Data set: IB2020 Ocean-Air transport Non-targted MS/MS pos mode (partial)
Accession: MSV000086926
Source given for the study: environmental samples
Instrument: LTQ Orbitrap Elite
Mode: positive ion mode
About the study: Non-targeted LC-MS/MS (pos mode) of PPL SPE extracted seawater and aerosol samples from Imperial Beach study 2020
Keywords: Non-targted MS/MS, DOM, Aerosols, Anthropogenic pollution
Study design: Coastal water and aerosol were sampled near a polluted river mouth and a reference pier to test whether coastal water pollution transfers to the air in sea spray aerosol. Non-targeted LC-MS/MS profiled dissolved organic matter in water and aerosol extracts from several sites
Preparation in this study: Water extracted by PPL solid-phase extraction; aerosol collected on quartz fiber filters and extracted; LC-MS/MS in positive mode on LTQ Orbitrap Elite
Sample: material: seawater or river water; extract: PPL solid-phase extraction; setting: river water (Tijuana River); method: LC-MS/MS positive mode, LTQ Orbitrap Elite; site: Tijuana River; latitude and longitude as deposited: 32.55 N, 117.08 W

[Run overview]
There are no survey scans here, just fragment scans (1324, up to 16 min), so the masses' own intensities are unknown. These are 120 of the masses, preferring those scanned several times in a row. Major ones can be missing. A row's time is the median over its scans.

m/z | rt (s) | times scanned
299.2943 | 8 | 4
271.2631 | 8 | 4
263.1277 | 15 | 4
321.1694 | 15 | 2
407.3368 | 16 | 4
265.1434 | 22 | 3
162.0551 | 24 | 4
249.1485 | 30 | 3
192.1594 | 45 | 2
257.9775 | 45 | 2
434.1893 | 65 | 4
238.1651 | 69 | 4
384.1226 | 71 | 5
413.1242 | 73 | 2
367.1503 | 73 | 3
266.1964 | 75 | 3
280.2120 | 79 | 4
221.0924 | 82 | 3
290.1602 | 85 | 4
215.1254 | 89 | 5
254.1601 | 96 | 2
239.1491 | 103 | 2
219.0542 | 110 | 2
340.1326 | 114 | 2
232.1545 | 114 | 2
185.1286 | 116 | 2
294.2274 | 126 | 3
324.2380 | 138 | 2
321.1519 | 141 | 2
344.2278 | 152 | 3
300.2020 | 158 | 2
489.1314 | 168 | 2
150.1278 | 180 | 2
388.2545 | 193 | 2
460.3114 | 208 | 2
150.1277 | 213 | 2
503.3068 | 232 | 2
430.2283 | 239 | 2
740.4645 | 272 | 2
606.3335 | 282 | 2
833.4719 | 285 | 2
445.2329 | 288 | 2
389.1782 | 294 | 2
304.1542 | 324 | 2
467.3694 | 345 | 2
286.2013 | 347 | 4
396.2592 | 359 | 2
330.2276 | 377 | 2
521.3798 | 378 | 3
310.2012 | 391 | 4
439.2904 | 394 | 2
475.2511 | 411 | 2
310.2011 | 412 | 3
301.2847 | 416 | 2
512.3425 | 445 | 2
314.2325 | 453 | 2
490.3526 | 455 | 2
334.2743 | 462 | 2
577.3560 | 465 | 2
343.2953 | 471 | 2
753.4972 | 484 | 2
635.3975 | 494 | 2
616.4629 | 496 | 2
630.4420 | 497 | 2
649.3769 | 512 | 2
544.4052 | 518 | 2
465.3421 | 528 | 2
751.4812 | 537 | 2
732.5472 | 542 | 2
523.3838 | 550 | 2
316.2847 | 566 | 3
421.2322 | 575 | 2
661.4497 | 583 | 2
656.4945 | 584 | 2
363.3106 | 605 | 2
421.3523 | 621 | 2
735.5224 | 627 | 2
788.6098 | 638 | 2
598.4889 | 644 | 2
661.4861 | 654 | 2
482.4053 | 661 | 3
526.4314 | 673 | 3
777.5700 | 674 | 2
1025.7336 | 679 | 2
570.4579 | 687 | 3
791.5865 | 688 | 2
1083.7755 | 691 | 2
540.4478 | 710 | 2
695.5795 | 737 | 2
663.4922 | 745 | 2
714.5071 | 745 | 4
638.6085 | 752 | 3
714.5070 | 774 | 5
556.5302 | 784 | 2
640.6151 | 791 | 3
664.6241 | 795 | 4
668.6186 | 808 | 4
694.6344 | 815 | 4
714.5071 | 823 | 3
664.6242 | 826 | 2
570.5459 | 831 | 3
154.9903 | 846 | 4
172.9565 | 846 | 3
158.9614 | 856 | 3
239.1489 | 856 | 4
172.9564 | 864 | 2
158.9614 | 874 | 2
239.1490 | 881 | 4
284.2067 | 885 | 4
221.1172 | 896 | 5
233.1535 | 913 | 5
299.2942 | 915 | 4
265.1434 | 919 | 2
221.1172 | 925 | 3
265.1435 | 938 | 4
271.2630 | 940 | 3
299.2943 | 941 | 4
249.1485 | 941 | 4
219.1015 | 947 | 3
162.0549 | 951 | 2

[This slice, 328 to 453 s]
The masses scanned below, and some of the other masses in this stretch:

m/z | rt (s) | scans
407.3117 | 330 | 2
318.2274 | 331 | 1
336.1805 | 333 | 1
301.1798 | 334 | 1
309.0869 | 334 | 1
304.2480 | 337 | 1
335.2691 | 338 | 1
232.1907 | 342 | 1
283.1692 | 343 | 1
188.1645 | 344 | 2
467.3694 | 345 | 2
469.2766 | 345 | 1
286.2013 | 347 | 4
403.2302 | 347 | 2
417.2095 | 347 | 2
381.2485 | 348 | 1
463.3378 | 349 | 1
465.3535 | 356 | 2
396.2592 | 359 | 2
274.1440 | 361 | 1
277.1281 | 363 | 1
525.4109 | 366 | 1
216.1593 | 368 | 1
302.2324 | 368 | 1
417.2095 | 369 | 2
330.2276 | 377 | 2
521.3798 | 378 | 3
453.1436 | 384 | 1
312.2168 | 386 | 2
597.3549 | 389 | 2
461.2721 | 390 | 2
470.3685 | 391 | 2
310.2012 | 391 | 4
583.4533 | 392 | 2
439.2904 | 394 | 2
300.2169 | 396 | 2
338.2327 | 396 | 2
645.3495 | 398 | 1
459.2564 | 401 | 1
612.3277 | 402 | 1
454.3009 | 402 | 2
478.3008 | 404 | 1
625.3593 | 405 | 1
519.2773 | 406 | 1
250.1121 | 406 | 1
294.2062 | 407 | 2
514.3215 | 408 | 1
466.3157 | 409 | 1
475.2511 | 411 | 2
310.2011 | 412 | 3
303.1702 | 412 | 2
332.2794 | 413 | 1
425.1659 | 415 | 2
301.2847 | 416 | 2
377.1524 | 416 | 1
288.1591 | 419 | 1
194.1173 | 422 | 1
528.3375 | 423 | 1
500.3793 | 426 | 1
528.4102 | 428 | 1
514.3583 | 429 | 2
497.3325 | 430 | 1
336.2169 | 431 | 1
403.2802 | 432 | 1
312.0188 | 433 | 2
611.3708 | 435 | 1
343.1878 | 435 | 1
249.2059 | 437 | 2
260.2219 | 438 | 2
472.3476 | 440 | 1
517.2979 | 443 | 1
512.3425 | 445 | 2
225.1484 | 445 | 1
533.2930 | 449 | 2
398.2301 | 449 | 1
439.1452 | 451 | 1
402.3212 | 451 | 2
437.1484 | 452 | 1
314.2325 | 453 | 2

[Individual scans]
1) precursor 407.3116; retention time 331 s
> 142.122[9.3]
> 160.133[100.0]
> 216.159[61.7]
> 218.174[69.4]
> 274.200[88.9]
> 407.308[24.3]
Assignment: Ranked ion formulas (unconfirmed): C20H43N2O6+, score 0.82. If C20H43N2O6+: assigned ions: 274.200 C14H28NO4+, 218.174 C11H24NO3+, 216.159 C11H22NO3+, 160.133 C8H18NO2+, 142.122 C8H16NO+.

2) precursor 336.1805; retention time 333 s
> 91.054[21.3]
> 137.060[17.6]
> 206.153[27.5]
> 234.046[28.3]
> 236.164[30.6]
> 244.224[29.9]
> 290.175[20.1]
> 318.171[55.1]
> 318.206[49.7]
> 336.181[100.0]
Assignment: Best ion formula, uncertain: C18H26NO5+. The call may need more than this one scan.

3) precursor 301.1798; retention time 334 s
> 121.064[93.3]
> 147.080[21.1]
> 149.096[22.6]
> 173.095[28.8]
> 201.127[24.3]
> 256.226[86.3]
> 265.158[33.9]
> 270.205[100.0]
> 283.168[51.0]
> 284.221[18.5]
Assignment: Likely formula C19H24O3 ([M+H]+, ion C19H25O3+). Confidence 0.96.
Peak formulas, by exact mass: m/z 121.064 C8H9O+ (C11H16O2 lost); m/z 147.080 C10H11O+ (C9H14O2 lost); m/z 149.096 C10H13O+ (C9H12O2 lost); m/z 173.095 C12H13O+ (C7H12O2 lost); m/z 201.127 C14H17O+ (C5H8O2 lost); m/z 265.158 C19H21O+ (2 H2O lost); m/z 283.168 C19H23O2+ (H2O lost)

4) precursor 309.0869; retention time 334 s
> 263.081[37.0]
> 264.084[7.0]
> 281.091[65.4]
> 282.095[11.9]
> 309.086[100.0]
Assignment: Likely Flazin, O=C(O)c1cc2c([nH]c3ccccc32)c(-c2ccc(CO)o2)n1 (C17H12N2O4, [M+H]+). Confidence 0.76.
Peak formulas, by exact mass: m/z 263.081 C16H11N2O2+ (CH2O2 lost); m/z 281.091 C16H13N2O3+ (CO lost); m/z 309.086 C17H13N2O4+ (precursor)
Structure candidates for C17H12N2O4 [M+H]+, most likely first: Flazin, O=C(O)c1cc2c([nH]c3ccccc32)c(-c2ccc(CO)o2)n1: 76%; other: 24%

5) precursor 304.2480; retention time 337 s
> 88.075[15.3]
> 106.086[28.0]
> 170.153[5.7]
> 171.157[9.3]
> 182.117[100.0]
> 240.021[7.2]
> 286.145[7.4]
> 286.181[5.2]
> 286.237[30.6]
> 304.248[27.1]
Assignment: Best ion formula, uncertain: C16H34NO4+.

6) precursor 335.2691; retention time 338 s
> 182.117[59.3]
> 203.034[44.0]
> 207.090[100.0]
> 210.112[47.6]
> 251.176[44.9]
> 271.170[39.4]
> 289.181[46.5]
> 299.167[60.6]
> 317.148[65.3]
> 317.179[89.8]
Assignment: Composition C20H35N2O2+; not identified further. A better scan would help confirm this.

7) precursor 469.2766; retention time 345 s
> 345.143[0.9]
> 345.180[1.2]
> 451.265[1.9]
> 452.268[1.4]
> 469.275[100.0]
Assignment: Likely O=C(O)CCCCCNc1nc(NCCCCCC(=O)O)nc(NCCCCCC(=O)O)n1 (C21H36N6O6, [M+H]+). Confidence 0.83.
Peak formulas, by exact mass: m/z 345.180 C19H25N2O4+; m/z 451.265 C21H35N6O5+ (H2O lost); m/z 469.275 C21H37N6O6+ (precursor)

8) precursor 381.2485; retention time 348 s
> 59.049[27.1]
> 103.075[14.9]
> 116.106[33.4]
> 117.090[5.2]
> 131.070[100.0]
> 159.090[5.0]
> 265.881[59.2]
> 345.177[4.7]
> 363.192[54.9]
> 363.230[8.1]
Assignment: Best ion formula, uncertain: C18H37O8+.

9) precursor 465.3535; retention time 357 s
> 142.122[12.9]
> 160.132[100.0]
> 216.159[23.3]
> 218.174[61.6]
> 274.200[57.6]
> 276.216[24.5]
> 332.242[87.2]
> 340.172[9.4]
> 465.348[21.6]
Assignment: Ranked ion formulas (unconfirmed): C23H49N2O7+, score 0.82. If C23H49N2O7+: fragments: 332.242 C17H34NO5+, 276.216 C14H30NO4+, 274.200 C14H28NO4+, 218.174 C11H24NO3+, 216.159 C11H22NO3+, 160.132 C8H18NO2+, 142.122 C8H16NO+.

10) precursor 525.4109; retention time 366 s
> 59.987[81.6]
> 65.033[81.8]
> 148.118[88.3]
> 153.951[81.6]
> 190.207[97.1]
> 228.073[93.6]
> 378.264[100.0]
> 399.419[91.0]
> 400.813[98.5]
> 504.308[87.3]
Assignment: Best ion formula, uncertain: C26H57N2O8+. A better scan would help confirm this.

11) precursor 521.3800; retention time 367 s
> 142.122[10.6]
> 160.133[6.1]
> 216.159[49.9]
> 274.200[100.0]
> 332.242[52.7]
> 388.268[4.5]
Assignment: Ranked ion formulas (unconfirmed): C26H53N2O8+, score 0.74. If C26H53N2O8+: assigned ions: 388.268 C20H38NO6+, 332.242 C17H34NO5+, 274.200 C14H28NO4+, 216.159 C11H22NO3+, 160.133 C8H18NO2+, 142.122 C8H16NO+.

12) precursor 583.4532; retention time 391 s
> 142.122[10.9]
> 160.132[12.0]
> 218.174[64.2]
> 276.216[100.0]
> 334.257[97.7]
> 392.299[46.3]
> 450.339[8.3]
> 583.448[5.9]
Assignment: Ranked ion formulas (unconfirmed): C29H63N2O9+, score 0.20. Small ions: 160.132 C8H18NO2+, 142.122 C8H16NO+.

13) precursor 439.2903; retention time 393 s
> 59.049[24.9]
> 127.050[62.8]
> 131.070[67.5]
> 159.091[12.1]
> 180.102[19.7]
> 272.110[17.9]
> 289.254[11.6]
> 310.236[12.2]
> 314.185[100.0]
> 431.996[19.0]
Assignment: Composition C21H43O9+; not identified further. This ion alone may not settle the call.

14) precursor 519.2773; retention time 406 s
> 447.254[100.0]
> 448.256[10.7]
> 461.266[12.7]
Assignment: Likely formula C23H44O11 ([M+Na]+, ion C23H44NaO11+). This ion alone may not settle the call. Confidence 0.84.
Peak formulas, by exact mass: m/z 447.254 C20H40NaO9+ (C3H4O2 lost)

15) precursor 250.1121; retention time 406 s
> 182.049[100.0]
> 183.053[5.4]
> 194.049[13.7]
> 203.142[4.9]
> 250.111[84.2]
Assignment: Tentatively N-(3-methylbut-2-enyl)-2-methylsulfanyl-7H-purin-6-amine, CSc1nc(NCC=C(C)C)c2[nH]cnc2n1 (C11H15N5S, [M+H]+). Confidence 0.61.
Peak formulas, by exact mass: m/z 182.049 C6H8N5S+ (C5H8 lost); m/z 194.049 C7H8N5S+ (C4H8 lost); m/z 250.111 C11H16N5S+ (precursor)
Structure candidates for C11H15N5S [M+H]+, most likely first: N-(3-methylbut-2-enyl)-2-methylsulfanyl-7H-purin-6-amine, CSc1nc(NCC=C(C)C)c2[nH]cnc2n1: 61%; other: 39%

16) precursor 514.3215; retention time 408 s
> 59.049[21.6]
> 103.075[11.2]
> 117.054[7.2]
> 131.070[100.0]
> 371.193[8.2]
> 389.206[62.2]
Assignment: Comes out with scan 14, and together they fit one molecule, C23H44O11, as [M+Na]+ there and [M+NH4]+ here. The ion is then C23H48NO11+.
Peak formulas, by exact mass: m/z 59.049 C3H7O+; m/z 103.075 C5H11O2+; m/z 117.054 C5H9O3+; m/z 131.070 C6H11O3+

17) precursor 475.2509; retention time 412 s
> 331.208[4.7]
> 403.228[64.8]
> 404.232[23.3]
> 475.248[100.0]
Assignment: Ranked ion formulas (unconfirmed): C27H39O5S+, score 0.28.

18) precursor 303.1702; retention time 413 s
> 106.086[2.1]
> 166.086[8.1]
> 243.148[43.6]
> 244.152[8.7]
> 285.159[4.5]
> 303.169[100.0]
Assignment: [M+H]+ of C17H22N2O3; a weak lead is CCC1=C(C)C(=O)NC1=Cc1[nH]c(C)c(CCC(=O)O)c1C or something close to it. Confidence 0.51. Likely class: Tetrapyrroles and derivatives.
Peak formulas, by exact mass: m/z 106.086 C4H12NO2+ (C13H11NO lost); m/z 166.086 C9H12NO2+ (C8H11NO lost); m/z 243.148 C15H19N2O+ (C2H4O2 lost); m/z 285.159 C17H21N2O2+ (H2O lost); m/z 303.169 C17H23N2O3+ (precursor)
Structure candidates for C17H22N2O3 [M+H]+, most likely first: CCC1=C(C)C(=O)NC1=Cc1[nH]c(C)c(CCC(=O)O)c1C: 29%; CCC1=C(CC)C(=Cc2[nH]cc(CCC(=O)O)c2C)NC1=O: 5%; CCC1=C(C)C(=O)NC1=Cc1cc(C)c(CCCC(=O)O)[nH]1: 4%; other: 62%

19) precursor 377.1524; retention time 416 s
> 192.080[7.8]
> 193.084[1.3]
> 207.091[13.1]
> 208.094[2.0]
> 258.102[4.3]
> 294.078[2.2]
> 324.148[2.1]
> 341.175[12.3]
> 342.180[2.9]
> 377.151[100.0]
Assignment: Best ion formula, uncertain: C22H22ClN4+. Confidence 0.57.
Peak formulas, by exact mass: m/z 192.080 C14H10N+ (C8H12ClN3 lost); m/z 207.091 C14H11N2+ (C8H11ClN2 lost); m/z 258.102 C17H12N3+ (C5H10ClN lost); m/z 294.078 C17H13ClN3+ (C5H9N lost); m/z 341.175 C22H21N4+ (HCl lost); m/z 377.151 C22H22ClN4+ (precursor)

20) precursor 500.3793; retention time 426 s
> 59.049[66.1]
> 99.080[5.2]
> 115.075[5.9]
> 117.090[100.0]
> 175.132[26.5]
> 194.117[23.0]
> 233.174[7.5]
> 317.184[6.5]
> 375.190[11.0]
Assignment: Composition C24H54NO9+; not identified further. Confidence 0.99. Likely class: Organooxygen compounds.
Peak formulas, by exact mass: m/z 59.049 C3H7O+; m/z 99.080 C6H11O+; m/z 115.075 C6H11O2+; m/z 117.090 C6H13O2+; m/z 175.132 C9H19O3+; m/z 194.117 C11H16NO2+; m/z 233.174 C12H25O4+

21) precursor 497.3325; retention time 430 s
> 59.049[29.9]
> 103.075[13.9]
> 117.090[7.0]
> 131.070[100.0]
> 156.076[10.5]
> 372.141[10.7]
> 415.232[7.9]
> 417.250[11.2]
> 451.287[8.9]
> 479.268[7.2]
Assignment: Tentatively CCCCCCCOCCOCCOCCOCCOCCOCCOCCOCCC(=O)O (C24H48O10, [M+H]+). This ion alone may not settle the call. Confidence 0.58.
Peak formulas, by exact mass: m/z 59.049 C3H7O+; m/z 103.075 C5H11O2+; m/z 117.090 C6H13O2+; m/z 131.070 C6H11O3+

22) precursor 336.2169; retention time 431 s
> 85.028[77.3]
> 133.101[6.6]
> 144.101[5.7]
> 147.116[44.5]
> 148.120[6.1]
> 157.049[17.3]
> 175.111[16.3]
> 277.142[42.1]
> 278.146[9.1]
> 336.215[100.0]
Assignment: Composition C19H30NO4+; not identified further. Confidence 0.99. Likely class: Fatty Acyls.
Peak formulas, by exact mass: m/z 85.028 C4H5O2+; m/z 133.101 C10H13+; m/z 144.101 C7H14NO2+ (C12H16O2 lost); m/z 147.116 C11H15+ (C8H15NO4 lost); m/z 157.049 C7H9O4+ (C12H21N lost); m/z 175.111 C12H15O+ (C7H15NO3 lost); m/z 277.142 C16H21O4+ (C3H9N lost); m/z 336.215 C19H30NO4+ (precursor)

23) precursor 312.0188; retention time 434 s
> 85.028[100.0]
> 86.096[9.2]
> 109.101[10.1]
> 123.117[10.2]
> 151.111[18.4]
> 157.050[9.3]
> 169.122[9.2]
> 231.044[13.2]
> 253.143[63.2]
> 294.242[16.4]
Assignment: Composition C14H12Cl2NO3+; not identified further. A better scan would help confirm this.

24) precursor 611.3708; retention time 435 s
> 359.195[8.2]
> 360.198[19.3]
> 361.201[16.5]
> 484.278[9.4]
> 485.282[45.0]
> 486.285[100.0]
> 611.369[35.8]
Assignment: Best ion formula, uncertain: C35H56KO6+. This ion alone may not settle the call. Much of the strong signal is not assigned to this ion.

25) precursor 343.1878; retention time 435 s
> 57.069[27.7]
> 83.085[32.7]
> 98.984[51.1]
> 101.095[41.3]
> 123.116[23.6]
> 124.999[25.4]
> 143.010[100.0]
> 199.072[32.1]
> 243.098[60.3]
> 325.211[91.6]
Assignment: [M+H]+ of C14H31O7P; a weak lead is bis(2-butoxyethyl) 2-hydroxyethyl phosphate, CCCCOCCOP(=O)(OCCO)OCCOCCCC or something close to it. Confidence 0.52. Likely class: Organic phosphoric acids and derivatives.
Peak formulas, by exact mass: m/z 57.069 C4H9+; m/z 83.085 C6H11+; m/z 98.984 H4O4P+; m/z 101.095 C6H13O+; m/z 123.116 C9H15+; m/z 124.999 C2H6O4P+; m/z 143.010 C2H8O5P+; m/z 199.072 C6H16O5P+ (C8H16O2 lost); m/z 243.098 C8H20O6P+ (C6H12O lost)
Structure candidates for C14H31O7P [M+H]+, most likely first: bis(2-butoxyethyl) 2-hydroxyethyl phosphate, CCCCOCCOP(=O)(OCCO)OCCOCCCC: 39%; CCCCOCCOCCOP(=O)(O)OCCOCCCC (in silico): 4%; other: 57%

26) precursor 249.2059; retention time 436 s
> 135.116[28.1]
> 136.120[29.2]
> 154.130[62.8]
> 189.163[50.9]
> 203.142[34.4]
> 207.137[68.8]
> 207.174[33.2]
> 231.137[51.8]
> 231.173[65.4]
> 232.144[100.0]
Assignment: Best ion formula, uncertain: C13H29O4+. The call may need more than this one scan.

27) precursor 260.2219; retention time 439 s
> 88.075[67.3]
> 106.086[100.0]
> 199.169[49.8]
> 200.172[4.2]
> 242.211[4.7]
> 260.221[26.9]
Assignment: Likely N,N-bis(2-hydroxyethyl)decanamide, CCCCCCCCCC(=O)N(CCO)CCO (C14H29NO3, [M+H]+). Confidence 0.77. Likely class: Fatty Acyls.
Peak formulas, by exact mass: m/z 88.075 C4H10NO+ (C10H20O2 lost); m/z 106.086 C4H12NO2+ (C10H18O lost); m/z 199.169 C12H23O2+ (C2H7NO lost); m/z 242.211 C14H28NO2+ (H2O lost); m/z 260.221 C14H30NO3+ (precursor)
Structure candidates for C14H29NO3 [M+H]+, most likely first: N,N-bis(2-hydroxyethyl)decanamide, CCCCCCCCCC(=O)N(CCO)CCO: 77%; other: 23%

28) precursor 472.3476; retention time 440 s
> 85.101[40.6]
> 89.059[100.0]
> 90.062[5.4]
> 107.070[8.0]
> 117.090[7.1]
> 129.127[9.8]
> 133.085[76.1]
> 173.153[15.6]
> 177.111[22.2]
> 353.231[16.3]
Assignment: Tentatively CCCCCCOCCOCCOCCOCCOCCOCCOCCOCCO (C22H46O9, [M+NH4]+). Confidence 0.59. Likely class: Organooxygen compounds.
Peak formulas, by exact mass: m/z 85.101 C6H13+; m/z 89.059 C4H9O2+; m/z 107.070 C4H11O3+; m/z 117.090 C6H13O2+; m/z 129.127 C8H17O+; m/z 133.085 C6H13O3+; m/z 173.153 C10H21O2+; m/z 177.111 C8H17O4+
Structure candidates for C22H46O9 [M+NH4]+, most likely first: CCCCCCOCCOCCOCCOCCOCCOCCOCCOCCO: 59%; CCC(C)CCOCCOCCOCCOCCOCCOCCOCCOCCO: 8%; other: 33%

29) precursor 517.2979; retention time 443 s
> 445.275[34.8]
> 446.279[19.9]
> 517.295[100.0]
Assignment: Best ion formula, uncertain: C24H46NaO10+. A better scan would help confirm this. Confidence 0.76.
Peak formulas, by exact mass: m/z 445.275 C21H42NaO8+ (C3H4O2 lost); m/z 517.295 C24H46NaO10+ (precursor)

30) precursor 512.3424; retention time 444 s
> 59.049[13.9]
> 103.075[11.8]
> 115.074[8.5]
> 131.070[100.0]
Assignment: Best ion formula, uncertain: C24H50NO10+. Confidence 0.64.
Peak formulas, by exact mass: m/z 59.049 C3H7O+; m/z 103.075 C5H11O2+; m/z 115.074 C6H11O2+; m/z 131.070 C6H11O3+

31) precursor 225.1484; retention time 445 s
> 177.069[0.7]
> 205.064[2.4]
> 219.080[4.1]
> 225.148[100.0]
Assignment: Composition C13H21O3+; not identified further. A better scan would help confirm this.

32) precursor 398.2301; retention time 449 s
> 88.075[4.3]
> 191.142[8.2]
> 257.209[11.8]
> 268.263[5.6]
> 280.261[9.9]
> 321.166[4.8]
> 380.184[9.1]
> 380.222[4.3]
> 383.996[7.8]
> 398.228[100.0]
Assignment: lysophosphatidylethanolamine; LPE 12:0; C17H36NO7P; [M+H]+.
Peak formulas, by exact mass: m/z 88.075 C4H10NO+; m/z 191.142 C13H19O+; m/z 257.209 C15H29O3+ (C2H8NO4P lost); m/z 398.228 C17H37NO7P+ (precursor)

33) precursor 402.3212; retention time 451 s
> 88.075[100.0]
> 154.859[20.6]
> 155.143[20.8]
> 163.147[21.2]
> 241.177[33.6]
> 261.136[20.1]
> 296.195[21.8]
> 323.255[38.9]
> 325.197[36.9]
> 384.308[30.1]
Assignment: Losses from the precursor: H2O to 384.308. Small ions: 155.143 C10H19O+, 88.075 C4H10NO+.

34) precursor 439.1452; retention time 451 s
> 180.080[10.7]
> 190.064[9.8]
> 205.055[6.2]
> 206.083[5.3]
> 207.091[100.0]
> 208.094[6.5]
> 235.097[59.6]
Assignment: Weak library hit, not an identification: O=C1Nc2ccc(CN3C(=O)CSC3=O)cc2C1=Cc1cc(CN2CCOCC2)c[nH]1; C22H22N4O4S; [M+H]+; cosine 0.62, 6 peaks.

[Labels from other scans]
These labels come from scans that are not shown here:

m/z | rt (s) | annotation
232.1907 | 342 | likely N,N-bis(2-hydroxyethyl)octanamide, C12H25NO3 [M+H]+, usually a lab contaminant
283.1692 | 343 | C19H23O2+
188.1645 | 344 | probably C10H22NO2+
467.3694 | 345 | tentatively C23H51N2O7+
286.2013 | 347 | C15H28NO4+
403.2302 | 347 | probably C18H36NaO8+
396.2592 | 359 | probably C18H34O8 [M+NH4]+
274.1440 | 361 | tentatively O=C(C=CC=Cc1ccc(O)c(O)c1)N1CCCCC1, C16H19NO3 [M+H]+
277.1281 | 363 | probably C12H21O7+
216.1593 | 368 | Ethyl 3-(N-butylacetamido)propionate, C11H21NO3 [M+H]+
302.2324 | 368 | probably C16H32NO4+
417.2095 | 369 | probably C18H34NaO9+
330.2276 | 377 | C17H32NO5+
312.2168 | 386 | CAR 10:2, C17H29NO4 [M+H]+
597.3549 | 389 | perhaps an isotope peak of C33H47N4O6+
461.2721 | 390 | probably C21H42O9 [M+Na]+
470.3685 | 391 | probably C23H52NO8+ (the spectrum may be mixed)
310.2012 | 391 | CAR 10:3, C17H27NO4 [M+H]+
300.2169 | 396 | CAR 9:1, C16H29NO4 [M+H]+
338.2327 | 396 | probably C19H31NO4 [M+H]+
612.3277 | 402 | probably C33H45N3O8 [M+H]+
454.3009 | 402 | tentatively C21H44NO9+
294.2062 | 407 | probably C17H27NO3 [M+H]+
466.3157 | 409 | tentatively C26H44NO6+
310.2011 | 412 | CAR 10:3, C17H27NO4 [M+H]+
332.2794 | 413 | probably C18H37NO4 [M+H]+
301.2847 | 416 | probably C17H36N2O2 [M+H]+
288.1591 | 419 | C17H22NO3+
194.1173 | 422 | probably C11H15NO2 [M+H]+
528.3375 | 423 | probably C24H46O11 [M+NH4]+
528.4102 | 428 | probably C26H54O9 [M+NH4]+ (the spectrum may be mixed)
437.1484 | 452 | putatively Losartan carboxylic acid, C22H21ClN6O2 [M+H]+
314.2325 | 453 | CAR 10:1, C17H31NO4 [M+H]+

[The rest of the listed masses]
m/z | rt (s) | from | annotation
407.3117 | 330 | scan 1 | unknown
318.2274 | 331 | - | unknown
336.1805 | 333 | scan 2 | tentatively C18H26NO5+
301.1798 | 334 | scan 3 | probably C19H24O3 [M+H]+
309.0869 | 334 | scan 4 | likely Flazin, C17H12N2O4 [M+H]+
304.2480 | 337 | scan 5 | tentatively C16H34NO4+
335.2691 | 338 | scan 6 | probably C20H35N2O2+
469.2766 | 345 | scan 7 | likely O=C(O)CCCCCNc1nc(NCCCCCC(=O)O)nc(NCCCCCC(=O)O)n1, C21H36N6O6 [M+H]+, usually a lab contaminant
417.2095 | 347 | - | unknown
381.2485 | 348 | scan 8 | tentatively C18H37O8+
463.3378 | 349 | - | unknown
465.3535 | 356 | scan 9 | unknown
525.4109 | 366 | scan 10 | tentatively C26H57N2O8+
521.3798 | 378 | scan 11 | unknown
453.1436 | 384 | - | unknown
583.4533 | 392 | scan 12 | unknown
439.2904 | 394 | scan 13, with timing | probably [M+H]+ of the molecule that gives 461.2721 (C21H42O9)
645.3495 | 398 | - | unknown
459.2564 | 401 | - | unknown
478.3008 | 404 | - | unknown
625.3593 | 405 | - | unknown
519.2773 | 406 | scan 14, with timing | probably [M+Na]+ of the molecule that gives 514.3215 (C23H44O11)
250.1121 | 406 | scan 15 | tentatively N-(3-methylbut-2-enyl)-2-methylsulfanyl-7H-purin-6-amine, C11H15N5S [M+H]+
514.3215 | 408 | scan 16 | probably C23H44O11 [M+NH4]+
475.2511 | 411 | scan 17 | unknown
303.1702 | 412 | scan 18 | tentatively CCC1=C(C)C(=O)NC1=Cc1[nH]c(C)c(CCC(=O)O)c1C or an isomer, C17H22N2O3 [M+H]+
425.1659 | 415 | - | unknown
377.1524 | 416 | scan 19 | tentatively C22H22ClN4+
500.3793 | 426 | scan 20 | C24H54NO9+
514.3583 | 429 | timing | probably [M+NH4]+ of the molecule that gives 497.3325 (tentatively CCCCCCCOCCOCCOCCOCCOCCOCCOCCOCCC(=O)O), usually a lab contaminant
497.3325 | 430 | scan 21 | tentatively CCCCCCCOCCOCCOCCOCCOCCOCCOCCOCCC(=O)O, C24H48O10 [M+H]+, usually a lab contaminant
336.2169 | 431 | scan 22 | C19H30NO4+
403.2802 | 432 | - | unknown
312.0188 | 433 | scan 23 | probably C14H12Cl2NO3+
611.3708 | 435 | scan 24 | tentatively C35H56KO6+ (the spectrum may be mixed)
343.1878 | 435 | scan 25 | tentatively bis(2-butoxyethyl) 2-hydroxyethyl phosphate or an isomer, C14H31O7P [M+H]+, usually a lab contaminant
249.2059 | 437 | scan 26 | tentatively C13H29O4+
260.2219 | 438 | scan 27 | likely N,N-bis(2-hydroxyethyl)decanamide, C14H29NO3 [M+H]+, usually a lab contaminant
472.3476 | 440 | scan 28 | tentatively CCCCCCOCCOCCOCCOCCOCCOCCOCCOCCO, C22H46O9 [M+NH4]+, usually a lab contaminant
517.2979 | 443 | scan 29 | tentatively C24H46NaO10+
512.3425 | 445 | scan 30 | tentatively C24H50NO10+
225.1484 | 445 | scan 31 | probably C13H21O3+
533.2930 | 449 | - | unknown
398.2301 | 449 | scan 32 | LPE 12:0, C17H36NO7P [M+H]+
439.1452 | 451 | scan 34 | unknown
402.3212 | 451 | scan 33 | unknown

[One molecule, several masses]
- At 390 s, 2 masses probably come from one molecule, C21H42O9: 461.2721 [M+Na]+ and 439.2904 [M+H]+.
- At 408 s, 2 masses probably come from one molecule, C23H44O11: 514.3215 [M+NH4]+ and 519.2773 [M+Na]+.
- At 430 s, 2 masses probably come from one molecule, tentatively CCCCCCCOCCOCCOCCOCCOCCOCCOCCOCCC(=O)O (C24H48O10), usually a lab contaminant: 497.3325 [M+H]+ and 514.3583 [M+NH4]+.